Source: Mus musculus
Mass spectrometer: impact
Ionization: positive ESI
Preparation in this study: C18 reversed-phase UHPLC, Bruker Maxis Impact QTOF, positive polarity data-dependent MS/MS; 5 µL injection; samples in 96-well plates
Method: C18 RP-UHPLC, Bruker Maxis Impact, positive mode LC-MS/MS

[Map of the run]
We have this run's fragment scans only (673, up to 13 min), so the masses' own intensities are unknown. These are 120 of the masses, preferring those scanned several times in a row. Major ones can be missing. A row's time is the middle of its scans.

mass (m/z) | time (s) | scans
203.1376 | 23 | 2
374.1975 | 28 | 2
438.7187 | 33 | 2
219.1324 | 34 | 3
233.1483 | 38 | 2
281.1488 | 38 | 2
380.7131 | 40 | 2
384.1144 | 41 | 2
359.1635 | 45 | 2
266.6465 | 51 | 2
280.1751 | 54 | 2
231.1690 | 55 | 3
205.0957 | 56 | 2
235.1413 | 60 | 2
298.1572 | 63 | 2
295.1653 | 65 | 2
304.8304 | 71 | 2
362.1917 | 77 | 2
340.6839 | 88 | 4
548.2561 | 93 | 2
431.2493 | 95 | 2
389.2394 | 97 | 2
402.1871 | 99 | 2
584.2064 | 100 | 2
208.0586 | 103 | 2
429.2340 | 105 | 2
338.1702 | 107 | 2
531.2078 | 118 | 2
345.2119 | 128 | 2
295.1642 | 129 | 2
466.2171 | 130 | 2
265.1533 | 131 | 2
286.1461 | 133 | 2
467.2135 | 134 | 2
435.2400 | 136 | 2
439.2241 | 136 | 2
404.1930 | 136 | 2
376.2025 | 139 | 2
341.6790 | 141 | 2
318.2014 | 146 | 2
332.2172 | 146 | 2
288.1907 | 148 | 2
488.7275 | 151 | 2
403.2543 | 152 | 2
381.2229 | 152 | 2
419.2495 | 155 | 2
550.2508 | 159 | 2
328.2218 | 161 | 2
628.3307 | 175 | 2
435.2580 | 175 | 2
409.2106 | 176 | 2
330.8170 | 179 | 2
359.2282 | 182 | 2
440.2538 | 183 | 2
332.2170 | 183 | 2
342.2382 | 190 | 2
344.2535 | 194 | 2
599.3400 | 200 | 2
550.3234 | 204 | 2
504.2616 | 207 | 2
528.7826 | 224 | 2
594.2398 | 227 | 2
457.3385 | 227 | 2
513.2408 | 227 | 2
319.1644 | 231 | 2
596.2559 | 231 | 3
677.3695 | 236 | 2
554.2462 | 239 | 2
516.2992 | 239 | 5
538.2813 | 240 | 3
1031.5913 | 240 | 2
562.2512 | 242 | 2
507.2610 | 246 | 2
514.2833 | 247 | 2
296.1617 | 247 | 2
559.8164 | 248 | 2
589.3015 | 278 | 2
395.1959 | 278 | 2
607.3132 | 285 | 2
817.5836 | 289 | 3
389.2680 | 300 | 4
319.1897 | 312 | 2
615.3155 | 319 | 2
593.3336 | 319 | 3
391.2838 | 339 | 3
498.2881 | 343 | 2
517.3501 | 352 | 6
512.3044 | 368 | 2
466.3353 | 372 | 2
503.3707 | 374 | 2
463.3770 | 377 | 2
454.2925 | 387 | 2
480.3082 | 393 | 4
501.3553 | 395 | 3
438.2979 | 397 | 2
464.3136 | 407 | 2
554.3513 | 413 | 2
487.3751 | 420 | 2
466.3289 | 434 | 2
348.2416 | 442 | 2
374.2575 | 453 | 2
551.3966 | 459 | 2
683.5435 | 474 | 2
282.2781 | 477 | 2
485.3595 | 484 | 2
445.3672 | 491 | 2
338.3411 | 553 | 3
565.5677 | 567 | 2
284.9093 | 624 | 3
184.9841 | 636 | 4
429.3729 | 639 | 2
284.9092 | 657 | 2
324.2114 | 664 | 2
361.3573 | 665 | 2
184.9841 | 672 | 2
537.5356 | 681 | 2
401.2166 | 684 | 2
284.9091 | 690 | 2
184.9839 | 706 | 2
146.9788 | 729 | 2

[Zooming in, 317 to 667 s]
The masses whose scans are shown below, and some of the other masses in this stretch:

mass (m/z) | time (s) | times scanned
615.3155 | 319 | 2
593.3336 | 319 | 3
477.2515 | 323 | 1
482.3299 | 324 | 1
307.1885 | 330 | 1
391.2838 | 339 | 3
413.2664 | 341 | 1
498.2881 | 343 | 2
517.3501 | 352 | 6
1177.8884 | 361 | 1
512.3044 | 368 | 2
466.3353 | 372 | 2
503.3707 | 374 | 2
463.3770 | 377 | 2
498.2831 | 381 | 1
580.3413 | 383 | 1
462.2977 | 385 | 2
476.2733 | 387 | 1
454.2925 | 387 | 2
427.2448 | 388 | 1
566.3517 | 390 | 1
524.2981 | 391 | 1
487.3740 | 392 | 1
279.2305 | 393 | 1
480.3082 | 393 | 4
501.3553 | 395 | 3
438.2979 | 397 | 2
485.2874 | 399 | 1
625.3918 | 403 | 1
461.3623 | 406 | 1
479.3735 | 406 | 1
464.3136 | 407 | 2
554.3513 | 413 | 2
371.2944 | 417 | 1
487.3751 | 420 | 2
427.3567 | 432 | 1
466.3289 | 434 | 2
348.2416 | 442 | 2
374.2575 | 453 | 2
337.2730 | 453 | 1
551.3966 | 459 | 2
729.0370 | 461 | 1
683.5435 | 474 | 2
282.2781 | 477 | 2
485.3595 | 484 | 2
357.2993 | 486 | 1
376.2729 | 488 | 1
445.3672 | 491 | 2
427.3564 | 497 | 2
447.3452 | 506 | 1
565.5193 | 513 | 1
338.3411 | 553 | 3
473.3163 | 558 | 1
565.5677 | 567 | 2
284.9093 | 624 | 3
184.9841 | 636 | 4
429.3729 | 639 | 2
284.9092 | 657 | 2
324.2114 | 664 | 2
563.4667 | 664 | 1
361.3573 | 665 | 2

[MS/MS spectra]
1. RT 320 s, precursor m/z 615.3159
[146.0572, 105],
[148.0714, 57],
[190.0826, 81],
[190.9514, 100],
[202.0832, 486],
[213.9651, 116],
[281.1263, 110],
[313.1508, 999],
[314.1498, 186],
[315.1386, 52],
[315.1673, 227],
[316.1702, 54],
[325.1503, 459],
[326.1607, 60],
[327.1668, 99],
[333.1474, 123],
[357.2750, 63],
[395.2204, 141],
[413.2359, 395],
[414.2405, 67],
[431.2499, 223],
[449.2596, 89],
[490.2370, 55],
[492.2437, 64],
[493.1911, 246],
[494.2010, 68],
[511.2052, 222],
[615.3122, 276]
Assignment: Tentatively Urobilinogen, CCC1=C(C)C(Cc2[nH]c(Cc3[nH]c(CC4NC(=O)C(C)=C4CC)c(C)c3CCC(=O)O)c(CCC(=O)O)c2C)NC1=O (C33H44N4O6, [M+Na]+). Estimated probability 0.59.
Assigned peaks:
- 146.0572 = C7H9NNaO+
- 190.0826 = C9H13NNaO2+
- 315.1386 = C14H20N4NaO3+
- 333.1474 = C22H21O3+
- 511.2052 = C30H32NaO6+
- 615.3122 = C33H44N4NaO6+ (precursor)
Ranked candidates for C33H44N4O6 [M+Na]+:
- Urobilinogen, CCC1=C(C)C(Cc2[nH]c(Cc3[nH]c(CC4NC(=O)C(C)=C4CC)c(C)c3CCC(=O)O)c(CCC(=O)O)c2C)NC1=O 0.59
- CCC1=C(C)C(Cc2[nH]c(Cc3[nH]c(CC4NC(=O)C(CC)=C4C)c(C)c3CCC(=O)O)c(CCC(=O)O)c2C)NC1=O 0.07
- none of these 0.34

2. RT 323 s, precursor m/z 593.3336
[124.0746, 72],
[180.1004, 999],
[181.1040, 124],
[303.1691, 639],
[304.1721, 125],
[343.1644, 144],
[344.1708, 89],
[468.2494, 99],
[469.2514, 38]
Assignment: Comes out with scan 1, and the two masses fit one molecule, C33H44N4O6, as [M+Na]+ there and [M+H]+ here. Tentatively Urobilinogen, CCC1=C(C)C(Cc2[nH]c(Cc3[nH]c(CC4NC(=O)C(C)=C4CC)c(C)c3CCC(=O)O)c(CCC(=O)O)c2C)NC1=O (C33H44N4O6, [M+H]+). Estimated probability 0.65.
Assigned peaks:
- 124.0746 = C7H10NO+
- 180.1004 = C10H14NO2+
- 303.1691 = C17H23N2O3+
- 468.2494 = C31H34NO3+
Ranked candidates for C33H44N4O6 [M+H]+:
- Urobilinogen, CCC1=C(C)C(Cc2[nH]c(Cc3[nH]c(CC4NC(=O)C(C)=C4CC)c(C)c3CCC(=O)O)c(CCC(=O)O)c2C)NC1=O 0.65
- CCC1=C(C)C(Cc2[nH]c(Cc3[nH]c(CC4NC(=O)C(CC)=C4C)c(C)c3CCC(=O)O)c(CCC(=O)O)c2C)NC1=O 0.06
- none of these 0.29

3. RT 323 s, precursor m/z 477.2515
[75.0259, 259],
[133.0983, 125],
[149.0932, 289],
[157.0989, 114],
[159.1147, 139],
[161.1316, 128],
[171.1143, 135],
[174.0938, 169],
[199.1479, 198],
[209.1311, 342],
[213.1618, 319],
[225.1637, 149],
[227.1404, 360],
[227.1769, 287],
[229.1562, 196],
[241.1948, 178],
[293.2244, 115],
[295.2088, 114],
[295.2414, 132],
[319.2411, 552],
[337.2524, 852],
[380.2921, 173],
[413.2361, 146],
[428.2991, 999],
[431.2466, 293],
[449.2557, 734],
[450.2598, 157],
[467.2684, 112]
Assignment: Mass differences fit CO to 449.2557. Small ions: 161.1316 C12H17+.

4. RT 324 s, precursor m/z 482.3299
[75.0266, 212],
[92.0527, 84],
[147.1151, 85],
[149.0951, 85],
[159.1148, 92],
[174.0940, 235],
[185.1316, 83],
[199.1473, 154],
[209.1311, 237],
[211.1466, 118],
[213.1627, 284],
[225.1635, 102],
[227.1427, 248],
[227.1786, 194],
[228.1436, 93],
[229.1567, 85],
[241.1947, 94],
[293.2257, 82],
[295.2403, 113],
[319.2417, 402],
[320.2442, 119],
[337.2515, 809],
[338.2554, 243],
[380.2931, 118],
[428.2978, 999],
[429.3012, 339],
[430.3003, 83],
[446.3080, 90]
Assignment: Tentatively CSCCNC(=O)CCC(C)C1CCC2C3C(O)CC4CC(O)CCC4(C)C3CC(O)C12C (C27H47NO4S, [M+H]+). Estimated probability 0.53. Likely class: Steroids and steroid derivatives.
Assigned peaks:
- 75.0266 = C3H7S+
- 92.0527 = C3H10NS+
- 147.1151 = C11H15+
- 149.0951 = C10H13O+
- 159.1148 = C12H15+
- 174.0940 = C8H16NOS+
- 185.1316 = C14H17+
- 199.1473 = C15H19+
- 209.1311 = C16H17+
- 211.1466 = C16H19+
- 213.1627 = C16H21+
- 225.1635 = C17H21+
- 227.1427 = C16H19O+
- 227.1786 = C17H23+
- 229.1567 = C16H21O+
- 293.2257 = C19H33S+
- 428.2978 = C27H42NOS+ (loss of 3 H2O)
- 446.3080 = C27H44NO2S+ (loss of 2 H2O)
Ranked candidates for C27H47NO4S [M+H]+:
- CSCCNC(=O)CCC(C)C1CCC2C3C(O)CC4CC(O)CCC4(C)C3CC(O)C12C 0.53
- CSCCNC(=O)CCC(C)C1CCC2C3C(O)C(O)C4CC(O)CCC4(C)C3CCC12C 0.09
- none of these 0.38

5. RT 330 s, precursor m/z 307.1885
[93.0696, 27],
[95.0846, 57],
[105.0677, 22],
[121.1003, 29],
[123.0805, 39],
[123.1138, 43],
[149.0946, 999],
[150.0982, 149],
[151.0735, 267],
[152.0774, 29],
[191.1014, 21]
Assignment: Tentatively 5'-Carboxy-gamma-chromanol, Cc1c(O)cc2c(c1C)OC(C)(CCCC(C)C(=O)O)CC2 (C18H26O4, [M+H]+). Estimated probability 0.54.
Assigned peaks:
- 95.0846 = C7H11+
- 149.0946 = C10H13O+
- 151.0735 = C9H11O2+
Ranked candidates for C18H26O4 [M+H]+:
- 5'-Carboxy-gamma-chromanol, Cc1c(O)cc2c(c1C)OC(C)(CCCC(C)C(=O)O)CC2 0.54
- none of these 0.46

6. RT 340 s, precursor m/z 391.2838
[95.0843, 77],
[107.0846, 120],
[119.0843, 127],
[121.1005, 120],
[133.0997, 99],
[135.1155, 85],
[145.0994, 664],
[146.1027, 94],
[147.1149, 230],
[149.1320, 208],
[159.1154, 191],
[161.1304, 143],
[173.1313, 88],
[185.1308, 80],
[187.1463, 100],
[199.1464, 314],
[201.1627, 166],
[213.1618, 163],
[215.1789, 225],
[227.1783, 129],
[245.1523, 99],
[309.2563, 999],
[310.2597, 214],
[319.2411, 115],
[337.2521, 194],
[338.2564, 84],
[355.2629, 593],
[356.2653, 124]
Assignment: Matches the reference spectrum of 12-Ketolithocholic acid. Formula C24H38O4, ion [M+H]+, structure CC(CCC(=O)O)C1CCC2C3CCC4CC(O)CCC4(C)C3CC(=O)C12C.
Assigned peaks:
- 95.0843 = C7H11+
- 107.0846 = C8H11+
- 119.0843 = C9H11+
- 121.1005 = C9H13+
- 133.0997 = C10H13+
- 135.1155 = C10H15+
- 145.0994 = C11H13+
- 147.1149 = C11H15+
- 149.1320 = C11H17+
- 159.1154 = C12H15+
- 161.1304 = C12H17+
- 173.1313 = C13H17+
- 185.1308 = C14H17+
- 187.1463 = C14H19+
- 199.1464 = C15H19+
- 201.1627 = C15H21+
- 213.1618 = C16H21+
- 215.1789 = C16H23+
- 227.1783 = C17H23+
- 245.1523 = C16H21O2+
- 309.2563 = C23H33+
- 319.2411 = C24H31+
- 337.2521 = C24H33O+ (loss of 3 H2O)
- 355.2629 = C24H35O2+ (loss of 2 H2O)

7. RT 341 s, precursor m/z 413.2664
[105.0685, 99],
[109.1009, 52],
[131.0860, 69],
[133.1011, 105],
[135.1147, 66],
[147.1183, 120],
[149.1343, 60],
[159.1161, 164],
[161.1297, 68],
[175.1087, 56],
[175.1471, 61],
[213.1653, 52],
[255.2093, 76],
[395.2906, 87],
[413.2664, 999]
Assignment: Elutes with scan 6, and the two masses fit one molecule, C24H38O4, as [M+H]+ there and [M+Na]+ here. That would make the ion C24H38NaO4+.
Assigned peaks:
- 105.0685 = C8H9+
- 109.1009 = C8H13+
- 133.1011 = C10H13+
- 135.1147 = C10H15+
- 159.1161 = C12H15+
- 175.1087 = C10H16NaO+
- 175.1471 = C13H19+
- 255.2093 = C19H27+
- 413.2664 = C24H38NaO4+ (precursor)
Ranked candidates for C24H38O4 [M+Na]+:
- CCC=CC=CC=CCCCCCCCCC1(C)CC2(C)OC(=O)CC2OO1 0.12
- Aculeatin e, CCCCCCCCCCCC1CC(O)CC2(CCC3(C=CC(=O)C=C3)O2)O1 0.07
- none of these 0.81

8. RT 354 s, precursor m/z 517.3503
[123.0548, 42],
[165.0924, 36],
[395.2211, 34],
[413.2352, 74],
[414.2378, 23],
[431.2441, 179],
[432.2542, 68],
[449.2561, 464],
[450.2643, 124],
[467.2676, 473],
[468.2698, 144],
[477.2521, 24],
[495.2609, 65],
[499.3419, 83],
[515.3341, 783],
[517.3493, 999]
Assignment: Tentative composition C29H50NaO6+. A better scan would help confirm this.

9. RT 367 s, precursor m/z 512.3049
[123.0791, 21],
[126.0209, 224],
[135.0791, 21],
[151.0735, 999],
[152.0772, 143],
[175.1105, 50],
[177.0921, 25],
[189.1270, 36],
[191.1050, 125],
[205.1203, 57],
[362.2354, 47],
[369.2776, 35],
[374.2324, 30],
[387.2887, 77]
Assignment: C27H46NO6S+; most likely C27H45NO6S as [M+H]+. No structure assigned. Estimated probability 0.84.
Assigned peaks:
- 126.0209 = C2H8NO3S+
- 151.0735 = C9H11O2+
- 175.1105 = C12H15O+
- 191.1050 = C12H15O2+
- 205.1203 = C13H17O2+
- 362.2354 = C18H36NO4S+
Ranked candidates for C27H45NO6S [M+H]+:
- Cc1c(O)cc2c(c1C)OC(C)(CCCC(C)CCCC(C)CCC(=O)NCCS(=O)(=O)O)CC2 (in silico) 0.17
- none of these 0.83

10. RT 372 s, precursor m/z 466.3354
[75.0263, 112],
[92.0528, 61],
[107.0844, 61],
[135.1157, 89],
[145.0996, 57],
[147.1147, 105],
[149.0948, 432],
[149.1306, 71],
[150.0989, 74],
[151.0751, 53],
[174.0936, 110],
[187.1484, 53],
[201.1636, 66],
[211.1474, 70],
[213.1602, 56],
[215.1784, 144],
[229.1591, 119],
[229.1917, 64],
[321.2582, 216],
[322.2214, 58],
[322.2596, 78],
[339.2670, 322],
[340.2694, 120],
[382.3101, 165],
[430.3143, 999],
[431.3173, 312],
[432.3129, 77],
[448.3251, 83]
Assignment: C27H48NO3S+; most likely C27H47NO3S as [M+H]+. No structure assigned. Estimated probability 0.95.
Assigned peaks:
- 75.0263 = C3H7S+
- 92.0528 = C3H10NS+
- 107.0844 = C8H11+
- 135.1157 = C10H15+
- 145.0996 = C11H13+
- 147.1147 = C11H15+
- 149.0948 = C10H13O+
- 149.1306 = C11H17+
- 151.0751 = C9H11O2+
- 174.0936 = C8H16NOS+
- 201.1636 = C15H21+
- 211.1474 = C16H19+
- 215.1784 = C16H23+
- 229.1591 = C13H25OS+
- 229.1917 = C17H25+
- 321.2582 = C21H37S+
Ranked candidates for C27H47NO3S [M+H]+:
- CSCCNC(=O)CCC(C)C1CCC2C3CCC4CC(O)CCC4(C)C3CC(O)C12C 0.47
- CSCCNC(=O)CCC(C)C1CCC2C3C(O)CC4CC(O)CCC4(C)C3CCC12C 0.10
- CSCCNC(=O)CCC(C)C1CCC2C3CC(O)C4CC(O)CCC4(C)C3CCC12C (in silico) 0.05
- none of these 0.38

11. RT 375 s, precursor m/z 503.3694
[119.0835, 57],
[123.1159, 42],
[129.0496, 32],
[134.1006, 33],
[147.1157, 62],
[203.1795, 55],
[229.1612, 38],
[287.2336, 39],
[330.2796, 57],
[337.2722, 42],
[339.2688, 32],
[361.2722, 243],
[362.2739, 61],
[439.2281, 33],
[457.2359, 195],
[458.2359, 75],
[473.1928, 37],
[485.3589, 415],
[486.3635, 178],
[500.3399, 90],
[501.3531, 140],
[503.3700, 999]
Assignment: Tentative composition C31H51O5+. A better scan would help confirm this. Estimated probability 0.80.
Assigned peaks:
- 119.0835 = C9H11+
- 123.1159 = C9H15+
- 147.1157 = C11H15+
- 287.2336 = C20H31O+
- 337.2722 = C21H37O3+
- 361.2722 = C23H37O3+
- 485.3589 = C31H49O4+ (loss of H2O)
- 503.3700 = C31H51O5+ (precursor)

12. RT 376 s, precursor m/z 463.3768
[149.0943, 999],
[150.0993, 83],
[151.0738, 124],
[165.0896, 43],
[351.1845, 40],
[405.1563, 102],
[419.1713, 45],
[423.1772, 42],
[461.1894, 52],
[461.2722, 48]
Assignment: Ranked ion formulas (unconfirmed): C29H51O4+ 0.45.

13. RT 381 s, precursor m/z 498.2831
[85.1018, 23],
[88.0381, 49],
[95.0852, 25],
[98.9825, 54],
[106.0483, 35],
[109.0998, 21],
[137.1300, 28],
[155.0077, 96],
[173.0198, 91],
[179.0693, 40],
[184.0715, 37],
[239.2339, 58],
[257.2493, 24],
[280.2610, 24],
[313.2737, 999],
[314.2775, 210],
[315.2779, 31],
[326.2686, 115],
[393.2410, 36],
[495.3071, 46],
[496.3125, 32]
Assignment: Composition C22H45NO9P+; not identified further.

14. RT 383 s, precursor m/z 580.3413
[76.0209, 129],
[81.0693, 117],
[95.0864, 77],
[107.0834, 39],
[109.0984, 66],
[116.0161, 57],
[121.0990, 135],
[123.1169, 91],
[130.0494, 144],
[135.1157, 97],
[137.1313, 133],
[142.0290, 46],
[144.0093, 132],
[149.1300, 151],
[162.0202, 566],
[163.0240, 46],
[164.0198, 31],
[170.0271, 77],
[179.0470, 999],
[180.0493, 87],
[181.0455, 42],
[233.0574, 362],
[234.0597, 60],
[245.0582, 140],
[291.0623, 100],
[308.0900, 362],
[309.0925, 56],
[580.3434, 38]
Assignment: [M+H]+ of C30H49N3O6S; a weak lead is CC(C)=CCCC(C)=CCCC(C)=CCCC(C)=CCSCC(NC(=O)CCC(N)C(=O)O)C(=O)NCC(=O)O or something close to it. Estimated probability 0.64. Likely class: Carboxylic acids and derivatives.
Assigned peaks:
- 76.0209 = C2H6NS+
- 81.0693 = C6H9+
- 116.0161 = C4H6NOS+
- 121.0990 = C9H13+
- 123.1169 = C9H15+
- 130.0494 = C5H8NO3+
- 135.1157 = C10H15+
- 137.1313 = C10H17+
- 144.0093 = C5H6NO2S+
- 162.0202 = C5H8NO3S+
- 580.3434 = C30H50N3O6S+ (precursor)

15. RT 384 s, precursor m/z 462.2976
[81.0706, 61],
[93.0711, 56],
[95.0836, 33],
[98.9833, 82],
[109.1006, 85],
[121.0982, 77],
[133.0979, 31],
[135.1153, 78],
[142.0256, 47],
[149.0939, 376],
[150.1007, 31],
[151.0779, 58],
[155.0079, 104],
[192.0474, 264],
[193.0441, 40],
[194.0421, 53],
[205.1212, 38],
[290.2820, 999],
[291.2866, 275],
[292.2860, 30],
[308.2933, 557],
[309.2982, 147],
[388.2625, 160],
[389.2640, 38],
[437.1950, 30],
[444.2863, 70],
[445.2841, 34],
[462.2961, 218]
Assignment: Probably LPE O-18:3, C23H44NO6P, as [M+H]+. Estimated probability 0.85.
Assigned peaks:
- 98.9833 = H4O4P+
- 109.1006 = C8H13+
- 135.1153 = C10H15+
- 142.0256 = C2H9NO4P+
- 149.0939 = C10H13O+
- 290.2820 = C20H36N+
- 308.2933 = C20H38NO+
- 444.2863 = C23H43NO5P+ (loss of H2O)
- 462.2961 = C23H45NO6P+ (precursor)

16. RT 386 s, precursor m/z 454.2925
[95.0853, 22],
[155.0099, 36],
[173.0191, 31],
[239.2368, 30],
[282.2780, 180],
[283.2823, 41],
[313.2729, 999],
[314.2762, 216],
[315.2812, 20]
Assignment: Lipid: LPE 16:0 (C21H44NO7P, [M+H]+).
Assigned peaks:
- 282.2780 = C18H36NO+
- 313.2729 = C19H37O3+

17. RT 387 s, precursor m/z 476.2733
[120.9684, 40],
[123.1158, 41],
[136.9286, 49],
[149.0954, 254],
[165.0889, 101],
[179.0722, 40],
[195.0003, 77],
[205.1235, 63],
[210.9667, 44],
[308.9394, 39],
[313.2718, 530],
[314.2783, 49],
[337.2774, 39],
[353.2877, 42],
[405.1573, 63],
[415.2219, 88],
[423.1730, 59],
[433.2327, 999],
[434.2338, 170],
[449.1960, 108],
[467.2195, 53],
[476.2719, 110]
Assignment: Elutes with scan 16, and together they fit one molecule, C21H44NO7P, as [M+H]+ there and [M+Na]+ here. So this ion is probably C21H44NNaO7P+.

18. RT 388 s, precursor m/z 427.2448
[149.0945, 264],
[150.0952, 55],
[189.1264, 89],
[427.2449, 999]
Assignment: Tentative composition C24H36NaO5+. A better scan would help confirm this. Estimated probability 0.70.
Assigned peaks:
- 149.0945 = C10H13O+
- 189.1264 = C13H17O+
- 427.2449 = C24H36NaO5+ (precursor)

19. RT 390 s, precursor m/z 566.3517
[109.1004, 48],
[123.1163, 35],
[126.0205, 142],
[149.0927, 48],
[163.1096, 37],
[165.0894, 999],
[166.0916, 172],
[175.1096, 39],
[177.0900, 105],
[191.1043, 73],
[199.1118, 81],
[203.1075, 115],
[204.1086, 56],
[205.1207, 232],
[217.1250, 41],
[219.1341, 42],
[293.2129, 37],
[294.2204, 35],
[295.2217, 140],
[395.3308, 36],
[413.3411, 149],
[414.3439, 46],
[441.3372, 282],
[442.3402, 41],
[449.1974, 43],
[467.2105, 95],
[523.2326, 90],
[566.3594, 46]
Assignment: Tentative composition C31H52NO6S+. A better scan would help confirm this. Estimated probability 0.76.
Assigned peaks:
- 109.1004 = C8H13+
- 126.0205 = C2H8NO3S+
- 165.0894 = C10H13O2+
- 177.0900 = C11H13O2+
- 191.1043 = C12H15O2+
- 203.1075 = C10H19O2S+
- 205.1207 = C13H17O2+
- 217.1250 = C11H21O2S+
- 441.3372 = C26H49O3S+

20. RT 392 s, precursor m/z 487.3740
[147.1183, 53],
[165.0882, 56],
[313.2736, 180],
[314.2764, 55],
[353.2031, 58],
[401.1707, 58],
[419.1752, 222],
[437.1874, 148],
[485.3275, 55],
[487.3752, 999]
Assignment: Tentative composition C29H52NaO4+. This ion alone may not settle the call.

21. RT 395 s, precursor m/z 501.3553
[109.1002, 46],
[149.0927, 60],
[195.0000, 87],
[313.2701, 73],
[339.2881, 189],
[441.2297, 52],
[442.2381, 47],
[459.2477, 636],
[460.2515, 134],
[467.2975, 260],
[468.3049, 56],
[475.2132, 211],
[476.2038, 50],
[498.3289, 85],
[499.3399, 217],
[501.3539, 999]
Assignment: Tentative composition C29H50NaO5+. A better scan would help confirm this.

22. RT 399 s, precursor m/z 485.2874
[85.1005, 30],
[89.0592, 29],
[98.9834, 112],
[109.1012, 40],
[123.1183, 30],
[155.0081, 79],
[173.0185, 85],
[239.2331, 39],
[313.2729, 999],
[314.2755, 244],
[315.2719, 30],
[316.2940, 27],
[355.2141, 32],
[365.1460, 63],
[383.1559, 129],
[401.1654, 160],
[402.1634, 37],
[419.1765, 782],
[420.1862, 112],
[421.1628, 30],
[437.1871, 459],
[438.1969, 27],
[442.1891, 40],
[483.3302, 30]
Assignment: Lipid LPG 16:0 (C22H45O9P, [M+H]+); chains and positions are not fixed. Much of the strong signal is not assigned to this ion.

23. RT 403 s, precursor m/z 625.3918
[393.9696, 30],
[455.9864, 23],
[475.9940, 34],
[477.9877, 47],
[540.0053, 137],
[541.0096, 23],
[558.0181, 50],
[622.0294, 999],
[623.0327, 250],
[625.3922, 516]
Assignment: Composition C32H58NaO10+; not identified further. This ion alone may not settle the call. Much of the strong signal is not assigned to this ion.

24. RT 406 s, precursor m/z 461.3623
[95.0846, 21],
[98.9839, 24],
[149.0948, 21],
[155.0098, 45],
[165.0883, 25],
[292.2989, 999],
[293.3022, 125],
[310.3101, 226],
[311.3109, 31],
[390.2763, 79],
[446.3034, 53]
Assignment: Tentative composition C29H49O4+. This ion alone may not settle the call.

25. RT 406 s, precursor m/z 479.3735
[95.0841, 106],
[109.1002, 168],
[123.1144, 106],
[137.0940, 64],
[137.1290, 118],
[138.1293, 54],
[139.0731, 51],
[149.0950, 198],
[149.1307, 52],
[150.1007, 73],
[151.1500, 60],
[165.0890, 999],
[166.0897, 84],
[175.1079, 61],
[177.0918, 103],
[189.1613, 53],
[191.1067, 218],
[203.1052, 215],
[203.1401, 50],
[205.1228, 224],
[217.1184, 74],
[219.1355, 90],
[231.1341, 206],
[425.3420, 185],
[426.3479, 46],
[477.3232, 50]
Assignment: C29H51O5+; most likely C29H50O5 as [M+H]+. No structure assigned. Estimated probability 0.91. Likely class: Prenol lipids. A better scan would help confirm this.
Assigned peaks:
- 95.0841 = C7H11+
- 109.1002 = C8H13+
- 137.0940 = C9H13O+
- 139.0731 = C8H11O2+
- 149.0950 = C10H13O+
- 149.1307 = C11H17+
- 165.0890 = C10H13O2+
- 189.1613 = C14H21+
- 203.1052 = C13H15O2+
- 203.1401 = C14H19O+
- 219.1355 = C14H19O2+
Ranked candidates for C29H50O5 [M+H]+:
- Cc1c(C)c2c(c(C)c1O)CCC(C)(CCCC(C)CCCC(C)(O)CCC(O)C(C)(C)O)O2 0.26
- Cc1c(C)c2c(c(C)c1O)CCC(C)(CCCC(CO)CCCC(CO)CCCC(C)CO)O2 0.08
- CCC(O)C(O)CCC(C)(O)CCCC(C)CCCC1(C)CCc2c(C)c(O)c(C)c(C)c2O1 0.07
- none of these 0.59

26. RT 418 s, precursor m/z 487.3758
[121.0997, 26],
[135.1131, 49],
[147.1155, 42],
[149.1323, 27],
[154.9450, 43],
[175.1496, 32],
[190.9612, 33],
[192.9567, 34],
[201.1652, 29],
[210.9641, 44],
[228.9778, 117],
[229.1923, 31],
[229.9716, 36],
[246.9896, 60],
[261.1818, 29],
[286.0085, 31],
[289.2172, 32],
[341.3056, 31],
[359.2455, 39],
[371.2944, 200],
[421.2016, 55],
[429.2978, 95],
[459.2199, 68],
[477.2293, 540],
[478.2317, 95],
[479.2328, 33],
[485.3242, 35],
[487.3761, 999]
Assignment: Small ions: 149.1323 C11H17+, 147.1155 C11H15+.

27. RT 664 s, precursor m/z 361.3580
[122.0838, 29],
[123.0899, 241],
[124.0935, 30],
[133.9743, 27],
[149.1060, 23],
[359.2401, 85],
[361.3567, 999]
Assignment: C24H45N2+; most likely C24H45N2 as [M]+. No structure assigned. Estimated probability 0.88.
Assigned peaks:
- 122.0838 = C7H10N2+•
- 123.0899 = C7H11N2+
- 149.1060 = C9H13N2+
- 361.3567 = C24H45N2+ (precursor)
Ranked candidates for C24H45N2 [M]+:
- CCCCCCCCCCCCCCCCC[n+]1ccc(N(C)C)cc1 (in silico) 0.20
- none of these 0.80

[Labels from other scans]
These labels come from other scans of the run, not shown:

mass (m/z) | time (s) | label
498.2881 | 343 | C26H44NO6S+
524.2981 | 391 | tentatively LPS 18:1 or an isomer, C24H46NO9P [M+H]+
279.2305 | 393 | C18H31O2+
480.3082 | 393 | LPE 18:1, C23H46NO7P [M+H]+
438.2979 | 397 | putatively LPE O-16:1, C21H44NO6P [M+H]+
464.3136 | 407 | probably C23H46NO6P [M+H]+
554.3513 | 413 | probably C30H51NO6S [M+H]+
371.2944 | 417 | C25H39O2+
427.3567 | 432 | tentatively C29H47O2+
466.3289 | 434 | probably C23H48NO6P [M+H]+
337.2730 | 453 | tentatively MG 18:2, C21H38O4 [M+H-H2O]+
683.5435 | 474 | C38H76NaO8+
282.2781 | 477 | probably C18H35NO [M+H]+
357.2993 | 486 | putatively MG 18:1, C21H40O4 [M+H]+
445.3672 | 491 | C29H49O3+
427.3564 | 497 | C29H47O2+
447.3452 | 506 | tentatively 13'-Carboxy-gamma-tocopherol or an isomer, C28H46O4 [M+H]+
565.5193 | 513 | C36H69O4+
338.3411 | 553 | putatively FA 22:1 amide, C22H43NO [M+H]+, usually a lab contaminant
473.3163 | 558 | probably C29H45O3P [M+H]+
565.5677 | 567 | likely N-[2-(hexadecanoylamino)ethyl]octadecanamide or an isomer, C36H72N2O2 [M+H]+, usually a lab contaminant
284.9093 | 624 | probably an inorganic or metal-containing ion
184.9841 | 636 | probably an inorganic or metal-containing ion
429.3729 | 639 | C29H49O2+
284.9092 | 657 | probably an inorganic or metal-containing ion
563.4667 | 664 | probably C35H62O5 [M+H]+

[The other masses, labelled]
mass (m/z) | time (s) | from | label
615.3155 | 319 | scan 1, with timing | probably [M+Na]+ of the molecule that gives 593.3336 (tentatively Urobilinogen)
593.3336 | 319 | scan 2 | tentatively Urobilinogen, C33H44N4O6 [M+H]+
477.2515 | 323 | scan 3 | unassigned
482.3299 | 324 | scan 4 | tentatively CSCCNC(=O)CCC(C)C1CCC2C3C(O)CC4CC(O)CCC4(C)C3CC(O)C12C, C27H47NO4S [M+H]+
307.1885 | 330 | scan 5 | tentatively 5'-Carboxy-gamma-chromanol, C18H26O4 [M+H]+
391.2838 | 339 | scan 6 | putatively 12-Ketolithocholic acid, C24H38O4 [M+H]+
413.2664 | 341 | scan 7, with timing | probably [M+Na]+ of the molecule that gives 391.2838 (putatively 12-Ketolithocholic acid)
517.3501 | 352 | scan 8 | tentatively C29H50NaO6+
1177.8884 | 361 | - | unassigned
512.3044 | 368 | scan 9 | probably C27H45NO6S [M+H]+
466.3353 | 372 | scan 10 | probably C27H47NO3S [M+H]+
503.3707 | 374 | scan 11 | tentatively C31H51O5+
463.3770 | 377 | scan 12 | unassigned
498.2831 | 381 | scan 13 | probably C22H45NO9P+
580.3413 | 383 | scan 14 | tentatively CC(C)=CCCC(C)=CCCC(C)=CCCC(C)=CCSCC(NC(=O)CCC(N)C(=O)O)C(=O)NCC(=O)O or an isomer, C30H49N3O6S [M+H]+
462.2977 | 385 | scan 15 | likely LPE O-18:3, C23H44NO6P [M+H]+
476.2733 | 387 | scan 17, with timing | probably [M+Na]+ of the molecule that gives 454.2925 (LPE 16:0)
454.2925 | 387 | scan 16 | LPE 16:0, C21H44NO7P [M+H]+
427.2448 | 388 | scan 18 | tentatively C24H36NaO5+
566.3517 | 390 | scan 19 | tentatively C31H52NO6S+
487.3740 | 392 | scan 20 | tentatively C29H52NaO4+
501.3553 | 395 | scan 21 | tentatively C29H50NaO5+
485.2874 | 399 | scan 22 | likely LPG 16:0, C22H45O9P [M+H]+ (the spectrum may be mixed)
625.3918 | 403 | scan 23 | probably C32H58NaO10+ (the spectrum may be mixed)
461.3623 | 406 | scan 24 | tentatively C29H49O4+
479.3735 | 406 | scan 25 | probably C29H50O5 [M+H]+
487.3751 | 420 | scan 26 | unassigned
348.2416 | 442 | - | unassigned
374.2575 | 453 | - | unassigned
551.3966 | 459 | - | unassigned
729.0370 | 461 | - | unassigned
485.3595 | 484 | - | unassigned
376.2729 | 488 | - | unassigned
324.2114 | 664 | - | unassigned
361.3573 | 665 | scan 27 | probably C24H45N2 [M]+

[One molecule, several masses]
- At 319 s, 2 masses probably come from one molecule, tentatively Urobilinogen (C33H44N4O6): 593.3336 [M+H]+ and 615.3155 [M+Na]+.
- At 339 s, 2 masses probably come from one molecule, putatively 12-Ketolithocholic acid (C24H38O4): 391.2838 [M+H]+ and 413.2664 [M+Na]+.
- At 387 s, 2 masses probably come from one molecule, LPE 16:0 (C21H44NO7P): 454.2925 [M+H]+ and 476.2733 [M+Na]+.